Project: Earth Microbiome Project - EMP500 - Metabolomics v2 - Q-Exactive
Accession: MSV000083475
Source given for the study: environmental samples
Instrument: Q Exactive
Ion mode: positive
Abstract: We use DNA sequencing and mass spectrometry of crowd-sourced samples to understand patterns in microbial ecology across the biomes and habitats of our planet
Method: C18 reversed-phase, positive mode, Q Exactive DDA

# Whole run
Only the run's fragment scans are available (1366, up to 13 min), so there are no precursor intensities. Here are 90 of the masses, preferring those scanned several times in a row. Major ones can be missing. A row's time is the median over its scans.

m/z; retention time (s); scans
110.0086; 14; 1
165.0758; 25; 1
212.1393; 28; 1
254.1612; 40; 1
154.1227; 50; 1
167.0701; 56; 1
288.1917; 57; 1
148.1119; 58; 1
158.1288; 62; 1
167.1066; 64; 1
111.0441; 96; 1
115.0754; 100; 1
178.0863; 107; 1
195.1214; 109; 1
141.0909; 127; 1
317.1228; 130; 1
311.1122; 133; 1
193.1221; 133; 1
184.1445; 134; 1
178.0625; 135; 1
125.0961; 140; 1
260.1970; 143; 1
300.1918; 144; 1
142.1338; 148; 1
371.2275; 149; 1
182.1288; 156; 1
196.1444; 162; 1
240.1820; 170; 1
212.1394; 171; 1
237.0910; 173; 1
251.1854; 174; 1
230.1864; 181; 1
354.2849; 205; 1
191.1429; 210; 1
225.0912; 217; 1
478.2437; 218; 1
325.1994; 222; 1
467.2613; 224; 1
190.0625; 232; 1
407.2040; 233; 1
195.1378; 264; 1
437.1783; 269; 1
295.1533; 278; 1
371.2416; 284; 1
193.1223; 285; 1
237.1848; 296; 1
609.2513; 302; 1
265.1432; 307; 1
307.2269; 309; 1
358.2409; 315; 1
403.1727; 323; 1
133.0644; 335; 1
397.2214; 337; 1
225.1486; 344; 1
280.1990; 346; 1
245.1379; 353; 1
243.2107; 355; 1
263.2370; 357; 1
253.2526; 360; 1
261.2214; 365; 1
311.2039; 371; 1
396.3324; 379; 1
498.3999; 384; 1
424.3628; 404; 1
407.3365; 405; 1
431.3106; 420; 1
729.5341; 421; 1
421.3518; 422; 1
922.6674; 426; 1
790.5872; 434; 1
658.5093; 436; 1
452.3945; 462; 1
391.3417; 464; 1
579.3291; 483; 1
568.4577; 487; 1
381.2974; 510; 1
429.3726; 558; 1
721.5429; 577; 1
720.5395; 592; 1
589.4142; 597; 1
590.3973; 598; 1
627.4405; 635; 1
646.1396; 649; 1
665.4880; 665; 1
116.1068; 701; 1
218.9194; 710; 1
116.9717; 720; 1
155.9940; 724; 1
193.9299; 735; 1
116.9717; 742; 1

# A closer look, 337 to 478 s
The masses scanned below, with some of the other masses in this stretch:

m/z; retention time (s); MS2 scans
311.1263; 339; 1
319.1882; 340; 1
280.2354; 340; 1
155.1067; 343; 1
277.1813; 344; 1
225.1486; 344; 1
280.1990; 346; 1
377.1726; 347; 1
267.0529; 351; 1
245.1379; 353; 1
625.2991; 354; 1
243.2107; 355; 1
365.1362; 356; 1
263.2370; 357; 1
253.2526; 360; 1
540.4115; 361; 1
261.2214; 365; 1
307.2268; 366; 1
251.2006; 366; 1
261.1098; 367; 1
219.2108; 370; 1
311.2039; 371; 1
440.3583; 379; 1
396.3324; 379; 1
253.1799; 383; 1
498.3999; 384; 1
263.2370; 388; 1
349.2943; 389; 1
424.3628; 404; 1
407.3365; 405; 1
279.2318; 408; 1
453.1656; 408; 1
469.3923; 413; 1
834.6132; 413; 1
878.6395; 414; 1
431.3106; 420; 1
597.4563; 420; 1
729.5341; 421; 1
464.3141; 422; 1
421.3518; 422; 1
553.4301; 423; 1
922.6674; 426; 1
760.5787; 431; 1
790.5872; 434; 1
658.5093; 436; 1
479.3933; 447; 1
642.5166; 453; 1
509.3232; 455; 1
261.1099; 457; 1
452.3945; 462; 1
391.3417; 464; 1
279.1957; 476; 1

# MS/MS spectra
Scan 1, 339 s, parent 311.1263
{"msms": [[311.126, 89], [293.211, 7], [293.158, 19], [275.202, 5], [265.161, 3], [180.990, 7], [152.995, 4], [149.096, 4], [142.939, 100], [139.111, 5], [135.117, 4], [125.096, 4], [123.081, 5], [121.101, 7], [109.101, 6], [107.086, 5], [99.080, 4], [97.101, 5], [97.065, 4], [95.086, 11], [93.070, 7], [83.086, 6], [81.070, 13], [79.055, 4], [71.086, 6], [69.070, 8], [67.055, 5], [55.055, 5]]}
Best ion formula, uncertain: C14H28ClOS2+.
Peak assignments:
  55.055 = C4H7+
  67.055 = C5H7+
  69.070 = C5H9+
  71.086 = C5H11+
  81.070 = C6H9+
  83.086 = C6H11+
  93.070 = C7H9+
  95.086 = C7H11+
  97.101 = C7H13+
  99.080 = C6H11O+
  107.086 = C8H11+
  109.101 = C8H13+
  121.101 = C9H13+
  123.081 = C8H11O+
  125.096 = C8H13O+
  139.111 = C9H15O+
  142.939 = C2H4ClOS2+
  180.990 = C6H10ClS2+
  311.126 = precursor

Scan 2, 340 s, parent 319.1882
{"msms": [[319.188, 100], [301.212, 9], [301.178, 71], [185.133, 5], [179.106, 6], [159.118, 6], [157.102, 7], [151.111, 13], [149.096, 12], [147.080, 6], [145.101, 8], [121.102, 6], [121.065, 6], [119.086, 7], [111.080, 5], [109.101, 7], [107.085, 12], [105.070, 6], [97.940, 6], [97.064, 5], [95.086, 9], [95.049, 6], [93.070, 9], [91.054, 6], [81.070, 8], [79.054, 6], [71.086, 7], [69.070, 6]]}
Best ion formula, uncertain: C17H28NaO4+.
Peak assignments:
  69.070 = C5H9+
  71.086 = C5H11+
  79.054 = C6H7+
  81.070 = C6H9+
  91.054 = C7H7+
  93.070 = C7H9+
  95.049 = C6H7O+
  95.086 = C7H11+
  97.064 = C6H9O+
  105.070 = C8H9+
  107.085 = C8H11+
  109.101 = C8H13+
  111.080 = C7H11O+
  119.086 = C9H11+
  121.065 = C8H9O+
  121.102 = C9H13+
  145.101 = C11H13+
  147.080 = C10H11O+
  149.096 = C10H13O+
  151.111 = C10H15O+
  157.102 = C12H13+
  179.106 = C11H15O2+
  185.133 = C14H17+
  301.178 = C17H26NaO3+ (loss of H2O)
  319.188 = precursor

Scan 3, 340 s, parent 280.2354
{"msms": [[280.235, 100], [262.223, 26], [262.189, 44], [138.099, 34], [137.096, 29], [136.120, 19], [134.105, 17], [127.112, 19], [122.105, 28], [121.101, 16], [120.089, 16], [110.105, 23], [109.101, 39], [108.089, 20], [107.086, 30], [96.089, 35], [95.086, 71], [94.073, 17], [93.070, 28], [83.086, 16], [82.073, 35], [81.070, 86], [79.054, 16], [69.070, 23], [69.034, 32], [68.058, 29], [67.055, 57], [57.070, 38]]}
Ion formula C18H31O2+; adduct and structure open. The selected precursor is its M+1 isotope peak.

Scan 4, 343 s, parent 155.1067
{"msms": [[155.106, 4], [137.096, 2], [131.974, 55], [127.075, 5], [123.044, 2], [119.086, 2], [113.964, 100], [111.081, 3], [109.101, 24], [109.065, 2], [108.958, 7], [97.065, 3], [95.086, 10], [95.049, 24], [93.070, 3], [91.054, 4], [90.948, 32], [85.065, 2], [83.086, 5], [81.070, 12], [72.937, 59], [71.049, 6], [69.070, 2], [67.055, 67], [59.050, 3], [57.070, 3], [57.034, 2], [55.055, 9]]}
Ion C9H15O2+, likely [M+H]+ of C9H14O2; structure open. Much of the strong signal is not assigned to this ion.

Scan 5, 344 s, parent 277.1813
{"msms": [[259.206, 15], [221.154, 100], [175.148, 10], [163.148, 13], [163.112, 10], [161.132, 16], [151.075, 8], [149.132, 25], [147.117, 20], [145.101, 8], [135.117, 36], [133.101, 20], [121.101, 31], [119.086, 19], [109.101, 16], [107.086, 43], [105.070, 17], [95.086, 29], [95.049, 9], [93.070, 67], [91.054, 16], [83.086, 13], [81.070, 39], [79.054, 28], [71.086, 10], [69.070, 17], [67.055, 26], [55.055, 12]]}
Best ion formula, uncertain: C17H25O3+.
Peak assignments:
  55.055 = C4H7+
  67.055 = C5H7+
  69.070 = C5H9+
  71.086 = C5H11+
  79.054 = C6H7+
  81.070 = C6H9+
  83.086 = C6H11+
  91.054 = C7H7+
  93.070 = C7H9+
  95.049 = C6H7O+
  95.086 = C7H11+
  105.070 = C8H9+
  107.086 = C8H11+
  109.101 = C8H13+
  119.086 = C9H11+
  121.101 = C9H13+
  133.101 = C10H13+
  135.117 = C10H15+
  145.101 = C11H13+
  147.117 = C11H15+
  149.132 = C11H17+
  151.075 = C9H11O2+
  161.132 = C12H17+
  163.112 = C11H15O+
  163.148 = C12H19+
  175.148 = C13H19+
  221.154 = C14H21O2+ (loss of C3H4O)

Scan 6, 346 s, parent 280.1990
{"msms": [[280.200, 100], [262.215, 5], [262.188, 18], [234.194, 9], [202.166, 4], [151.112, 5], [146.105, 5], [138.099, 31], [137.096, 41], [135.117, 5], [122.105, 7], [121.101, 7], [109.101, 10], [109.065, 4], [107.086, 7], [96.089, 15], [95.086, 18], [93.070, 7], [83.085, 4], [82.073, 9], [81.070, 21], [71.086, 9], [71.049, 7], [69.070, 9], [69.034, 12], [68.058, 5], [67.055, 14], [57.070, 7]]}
Mass differences fit H2O to 262.188, CH2O2 to 234.194. Small ions: 109.101 C8H13+, 95.086 C7H11+, 83.085 C6H11+, 81.070 C6H9+, 71.086 C5H11+, 71.049 C4H7O+, 69.070 C5H9+, 69.034 C4H5O+, 67.055 C5H7+, 57.070 C4H9+.

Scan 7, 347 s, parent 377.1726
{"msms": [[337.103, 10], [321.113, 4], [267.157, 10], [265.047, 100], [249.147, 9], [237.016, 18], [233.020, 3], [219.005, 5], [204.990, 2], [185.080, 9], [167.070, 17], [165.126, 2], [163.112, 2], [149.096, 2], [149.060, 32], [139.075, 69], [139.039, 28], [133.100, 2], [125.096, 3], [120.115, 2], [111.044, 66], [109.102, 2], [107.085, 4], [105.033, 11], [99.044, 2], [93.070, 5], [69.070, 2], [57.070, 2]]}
Tentative formulas, best first: C17H30O7P+, score 0.38. Small ions: 139.075 C8H11O2+, 139.039 C7H7O3+, 111.044 C6H7O2+, 93.070 C7H9+.

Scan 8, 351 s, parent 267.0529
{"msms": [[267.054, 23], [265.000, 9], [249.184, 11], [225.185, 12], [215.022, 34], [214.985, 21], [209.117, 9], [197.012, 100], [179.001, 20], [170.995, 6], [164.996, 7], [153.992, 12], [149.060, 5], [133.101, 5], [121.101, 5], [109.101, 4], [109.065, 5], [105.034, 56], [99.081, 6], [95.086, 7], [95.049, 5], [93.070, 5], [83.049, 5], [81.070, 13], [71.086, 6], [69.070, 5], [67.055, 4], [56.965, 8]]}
Tentative formulas, best first: C9H15O7S+, score 0.46. Small ions: 99.081 C6H11O+, 95.086 C7H11+, 81.070 C6H9+, 71.086 C5H11+, 69.070 C5H9+.

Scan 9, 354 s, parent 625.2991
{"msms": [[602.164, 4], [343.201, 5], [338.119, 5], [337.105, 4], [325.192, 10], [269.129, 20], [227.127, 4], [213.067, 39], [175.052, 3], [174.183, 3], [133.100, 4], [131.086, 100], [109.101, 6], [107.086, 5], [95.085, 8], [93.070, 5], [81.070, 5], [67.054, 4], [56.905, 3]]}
Small ions: 131.086 C10H11+, 109.101 C8H13+, 95.085 C7H11+.

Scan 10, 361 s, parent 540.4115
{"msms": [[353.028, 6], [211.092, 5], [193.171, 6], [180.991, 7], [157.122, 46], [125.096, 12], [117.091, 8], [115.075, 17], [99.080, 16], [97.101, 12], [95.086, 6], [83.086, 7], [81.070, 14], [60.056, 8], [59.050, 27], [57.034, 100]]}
Ion C27H58NO9+, likely [M+NH4]+ of C27H54O9; structure open. Likely class: Organooxygen compounds.
Peak assignments:
  57.034 = C3H5O+
  59.050 = C3H7O+
  81.070 = C6H9+
  83.086 = C6H11+
  95.086 = C7H11+
  97.101 = C7H13+
  99.080 = C6H11O+
  115.075 = C6H11O2+
  117.091 = C6H13O2+
  125.096 = C8H13O+
  157.122 = C9H17O2+
Possible structures for C27H54O9 [M+NH4]+ (probability):
  C=CCOCC(C)OCC(C)OCC(C)OCC(C)OCC(C)OCC(C)OCC(C)OCC(C)O (in silico) 0.19
  C=CCOC(C)COC(C)COC(C)COC(C)COC(C)COC(C)COC(C)COC(C)CO (in silico) 0.03
  none of these 0.78

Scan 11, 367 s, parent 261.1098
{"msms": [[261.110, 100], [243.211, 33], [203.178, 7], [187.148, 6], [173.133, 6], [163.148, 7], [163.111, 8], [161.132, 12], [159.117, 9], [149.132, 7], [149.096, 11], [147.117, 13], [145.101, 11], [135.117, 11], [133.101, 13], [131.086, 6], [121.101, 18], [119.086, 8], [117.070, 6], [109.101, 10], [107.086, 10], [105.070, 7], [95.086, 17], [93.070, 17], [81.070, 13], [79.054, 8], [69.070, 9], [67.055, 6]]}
Ion C13H18NaO4+, likely [M+Na]+ of C13H18O4; structure open.
Peak assignments:
  67.055 = C5H7+
  69.070 = C5H9+
  79.054 = C6H7+
  81.070 = C6H9+
  93.070 = C7H9+
  95.086 = C7H11+
  105.070 = C8H9+
  107.086 = C8H11+
  109.101 = C8H13+
  117.070 = C9H9+
  119.086 = C9H11+
  121.101 = C9H13+
  131.086 = C10H11+
  133.101 = C10H13+
  135.117 = C10H15+
  145.101 = C11H13+
  147.117 = C11H15+
  149.096 = C10H13O+
  149.132 = C11H17+
  159.117 = C12H15+
  163.111 = C11H15O+ (loss of C2H3NaO3)
  261.110 = precursor

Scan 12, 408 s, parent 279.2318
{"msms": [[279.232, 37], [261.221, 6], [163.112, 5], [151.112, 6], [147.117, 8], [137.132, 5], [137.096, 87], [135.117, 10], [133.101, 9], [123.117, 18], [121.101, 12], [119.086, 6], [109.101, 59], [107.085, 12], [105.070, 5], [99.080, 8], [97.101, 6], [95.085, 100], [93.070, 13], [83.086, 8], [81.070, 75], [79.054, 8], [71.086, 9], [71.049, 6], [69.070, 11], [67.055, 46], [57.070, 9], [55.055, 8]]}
Likely the lipid FA 18:3 (C18H30O2, [M+H]+).
Peak assignments:
  55.055 = C4H7+
  57.070 = C4H9+
  67.055 = C5H7+
  69.070 = C5H9+
  71.049 = C4H7O+
  71.086 = C5H11+
  79.054 = C6H7+
  81.070 = C6H9+
  83.086 = C6H11+
  93.070 = C7H9+
  95.085 = C7H11+
  97.101 = C7H13+
  99.080 = C6H11O+
  105.070 = C8H9+
  107.085 = C8H11+
  109.101 = C8H13+
  119.086 = C9H11+
  121.101 = C9H13+
  123.117 = C9H15+
  133.101 = C10H13+
  135.117 = C10H15+
  137.096 = C9H13O+
  137.132 = C10H17+
  147.117 = C11H15+
  151.112 = C10H15O+
  163.112 = C11H15O+
  261.221 = C18H29O+ (loss of H2O)
  279.232 = precursor

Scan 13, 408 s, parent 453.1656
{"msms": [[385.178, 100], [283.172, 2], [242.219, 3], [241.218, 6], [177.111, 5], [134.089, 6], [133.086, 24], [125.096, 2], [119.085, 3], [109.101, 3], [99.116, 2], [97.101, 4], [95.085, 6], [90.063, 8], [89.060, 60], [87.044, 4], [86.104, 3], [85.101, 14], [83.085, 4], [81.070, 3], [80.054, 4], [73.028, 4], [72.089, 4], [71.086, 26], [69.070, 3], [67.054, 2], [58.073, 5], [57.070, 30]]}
Tentative formulas, best first: C22H30O8P+, score 0.09. Small ions: 133.086 C6H13O3+, 95.085 C7H11+, 89.060 C4H9O2+, 85.101 C6H13+, 71.086 C5H11+, 57.070 C4H9+.

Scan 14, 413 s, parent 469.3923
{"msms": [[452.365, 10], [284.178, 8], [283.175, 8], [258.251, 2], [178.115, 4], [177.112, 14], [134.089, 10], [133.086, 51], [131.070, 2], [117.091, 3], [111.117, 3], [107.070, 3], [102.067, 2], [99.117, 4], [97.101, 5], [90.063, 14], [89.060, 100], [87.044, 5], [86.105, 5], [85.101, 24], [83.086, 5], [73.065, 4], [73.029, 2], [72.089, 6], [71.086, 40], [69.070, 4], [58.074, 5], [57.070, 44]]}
Best ion formula, uncertain: C24H54NO7+. The selected precursor is its M+1 isotope peak.

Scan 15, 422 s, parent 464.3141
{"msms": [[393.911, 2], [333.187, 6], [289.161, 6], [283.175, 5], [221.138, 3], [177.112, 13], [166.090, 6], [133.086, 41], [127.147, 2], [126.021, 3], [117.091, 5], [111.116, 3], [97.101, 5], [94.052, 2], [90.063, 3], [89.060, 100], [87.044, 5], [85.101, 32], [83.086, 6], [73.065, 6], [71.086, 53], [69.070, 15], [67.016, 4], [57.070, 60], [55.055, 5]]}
Best ion formula, uncertain: C23H47NO6P+. A better scan would help confirm this.
Peak assignments:
  55.055 = C4H7+
  57.070 = C4H9+
  69.070 = C5H9+
  71.086 = C5H11+
  73.065 = C4H9O+
  83.086 = C6H11+
  85.101 = C6H13+
  87.044 = C4H7O2+
  97.101 = C7H13+
  117.091 = C6H13O2+

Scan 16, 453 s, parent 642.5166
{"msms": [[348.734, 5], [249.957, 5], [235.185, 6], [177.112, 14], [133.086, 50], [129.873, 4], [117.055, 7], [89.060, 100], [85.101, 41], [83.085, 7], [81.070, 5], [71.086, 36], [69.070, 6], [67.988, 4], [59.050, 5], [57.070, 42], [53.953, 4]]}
[M+NH4]+ of C33H68O10; a weak lead is CCCCCCCCCCCCCCCOCCOCCOCCOCCOCCOCCOCCOCCOCCO or something close to it. Likely class: Organooxygen compounds.
Peak assignments:
  57.070 = C4H9+
  59.050 = C3H7O+
  69.070 = C5H9+
  71.086 = C5H11+
  81.070 = C6H9+
  83.085 = C6H11+
  85.101 = C6H13+
  89.060 = C4H9O2+
  117.055 = C5H9O3+
  133.086 = C6H13O3+
  177.112 = C8H17O4+
Possible structures for C33H68O10 [M+NH4]+ (probability):
  CCCCCCCCCCCCCCCOCCOCCOCCOCCOCCOCCOCCOCCOCCO 0.35
  none of these 0.65

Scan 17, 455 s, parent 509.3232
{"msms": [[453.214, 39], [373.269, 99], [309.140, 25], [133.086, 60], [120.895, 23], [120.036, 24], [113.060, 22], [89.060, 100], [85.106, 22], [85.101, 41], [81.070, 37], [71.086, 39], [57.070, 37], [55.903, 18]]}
Best ion formula, uncertain: C30H46NaO5+. Another ion of the same compound would help confirm this.
Peak assignments:
  57.070 = C4H9+
  71.086 = C5H11+
  81.070 = C6H9+
  85.101 = C6H13+
  113.060 = C6H9O2+

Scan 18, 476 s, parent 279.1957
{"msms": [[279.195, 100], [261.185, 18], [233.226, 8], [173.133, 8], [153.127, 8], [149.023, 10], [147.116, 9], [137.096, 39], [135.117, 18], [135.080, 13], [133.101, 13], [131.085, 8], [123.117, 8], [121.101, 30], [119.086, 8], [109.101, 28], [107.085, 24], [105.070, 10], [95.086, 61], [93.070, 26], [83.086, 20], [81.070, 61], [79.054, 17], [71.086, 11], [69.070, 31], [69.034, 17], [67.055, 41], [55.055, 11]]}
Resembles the [M+H-H2O]+ spectrum of FA 17:2;O (m/z 265.2162); the precursor differs by +O -H2. Ion formula C17H27O3+. Probably CH2 oxidized to a carbonyl; the site is not known. The link is tentative.
Peak assignments:
  55.055 = C4H7+
  67.055 = C5H7+
  69.034 = C4H5O+
  69.070 = C5H9+
  71.086 = C5H11+
  79.054 = C6H7+
  81.070 = C6H9+
  83.086 = C6H11+
  93.070 = C7H9+
  95.086 = C7H11+
  105.070 = C8H9+
  107.085 = C8H11+
  109.101 = C8H13+
  119.086 = C9H11+
  121.101 = C9H13+
  123.117 = C9H15+
  131.085 = C10H11+
  133.101 = C10H13+
  135.080 = C9H11O+
  135.117 = C10H15+
  137.096 = C9H13O+
  147.116 = C11H15+
  173.133 = C13H17+
  279.195 = precursor

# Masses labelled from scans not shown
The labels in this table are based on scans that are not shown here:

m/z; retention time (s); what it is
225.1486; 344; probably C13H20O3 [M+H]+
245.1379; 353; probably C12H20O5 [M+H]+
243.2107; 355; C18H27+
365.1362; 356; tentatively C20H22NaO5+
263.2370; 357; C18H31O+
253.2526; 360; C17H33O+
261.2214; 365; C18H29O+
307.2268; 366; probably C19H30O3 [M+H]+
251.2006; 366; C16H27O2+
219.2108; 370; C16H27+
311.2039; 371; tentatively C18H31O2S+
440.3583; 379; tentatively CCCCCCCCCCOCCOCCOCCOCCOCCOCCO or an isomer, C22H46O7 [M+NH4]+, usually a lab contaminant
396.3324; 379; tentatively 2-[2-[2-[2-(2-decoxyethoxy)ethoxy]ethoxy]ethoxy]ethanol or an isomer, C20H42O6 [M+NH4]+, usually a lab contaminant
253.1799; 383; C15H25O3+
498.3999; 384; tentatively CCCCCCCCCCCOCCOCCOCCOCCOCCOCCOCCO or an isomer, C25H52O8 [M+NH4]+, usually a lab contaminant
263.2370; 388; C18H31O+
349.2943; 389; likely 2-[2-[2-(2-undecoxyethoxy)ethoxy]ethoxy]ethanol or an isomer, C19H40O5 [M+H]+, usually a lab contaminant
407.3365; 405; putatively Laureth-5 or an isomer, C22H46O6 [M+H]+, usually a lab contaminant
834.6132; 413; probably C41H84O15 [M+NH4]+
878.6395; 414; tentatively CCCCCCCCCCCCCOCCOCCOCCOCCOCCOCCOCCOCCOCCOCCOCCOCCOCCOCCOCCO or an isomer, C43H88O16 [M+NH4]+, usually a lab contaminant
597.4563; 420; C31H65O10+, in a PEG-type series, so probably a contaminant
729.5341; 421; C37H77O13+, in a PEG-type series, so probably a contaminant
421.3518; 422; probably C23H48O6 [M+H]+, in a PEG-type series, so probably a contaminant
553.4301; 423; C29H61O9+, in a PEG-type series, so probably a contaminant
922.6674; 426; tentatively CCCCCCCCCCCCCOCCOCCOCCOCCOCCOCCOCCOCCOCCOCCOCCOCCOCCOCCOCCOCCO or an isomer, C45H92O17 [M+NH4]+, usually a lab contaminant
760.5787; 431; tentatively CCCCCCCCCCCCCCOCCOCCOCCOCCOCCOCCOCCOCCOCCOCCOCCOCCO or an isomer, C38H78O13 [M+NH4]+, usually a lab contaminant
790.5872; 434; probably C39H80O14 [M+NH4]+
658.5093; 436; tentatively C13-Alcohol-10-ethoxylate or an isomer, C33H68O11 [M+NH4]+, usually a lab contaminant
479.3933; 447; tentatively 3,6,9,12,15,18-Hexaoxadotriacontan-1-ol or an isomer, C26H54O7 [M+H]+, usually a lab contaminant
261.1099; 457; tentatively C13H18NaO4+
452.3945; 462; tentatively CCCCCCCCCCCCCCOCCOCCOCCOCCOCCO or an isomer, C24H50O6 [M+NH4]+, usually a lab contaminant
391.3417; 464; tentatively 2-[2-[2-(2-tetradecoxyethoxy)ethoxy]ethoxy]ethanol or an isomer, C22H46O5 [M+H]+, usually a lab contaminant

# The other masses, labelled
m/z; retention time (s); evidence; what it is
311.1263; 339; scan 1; tentatively C14H28ClOS2+
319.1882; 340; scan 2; tentatively C17H28NaO4+
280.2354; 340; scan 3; perhaps an isotope peak of C18H31O2+
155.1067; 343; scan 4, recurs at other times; probably C9H14O2 [M+H]+ (the spectrum may be mixed) (perhaps background, or a peak's tail)
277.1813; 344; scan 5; tentatively C17H25O3+
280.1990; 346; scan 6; unknown
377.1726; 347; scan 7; unknown
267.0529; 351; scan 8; unknown
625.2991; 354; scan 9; unknown
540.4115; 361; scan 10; probably C27H54O9 [M+NH4]+
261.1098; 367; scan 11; probably C13H18O4 [M+Na]+
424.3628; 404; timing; probably [M+NH4]+ of the molecule that gives 407.3365 (putatively Laureth-5 or an isomer), usually a lab contaminant
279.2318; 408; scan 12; likely FA 18:3, C18H30O2 [M+H]+
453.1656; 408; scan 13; unknown
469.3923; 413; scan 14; perhaps an isotope peak of C24H54NO7+
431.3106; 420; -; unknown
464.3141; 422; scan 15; tentatively C23H47NO6P+
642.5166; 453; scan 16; tentatively CCCCCCCCCCCCCCCOCCOCCOCCOCCOCCOCCOCCOCCOCCO or an isomer, C33H68O10 [M+NH4]+, usually a lab contaminant
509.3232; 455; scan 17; tentatively C30H46NaO5+
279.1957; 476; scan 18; C17H27O3+

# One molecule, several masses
- At 405 s, 2 masses probably come from one molecule, putatively Laureth-5 or an isomer (C22H46O6), usually a lab contaminant: 407.3365 [M+H]+ and 424.3628 [M+NH4]+.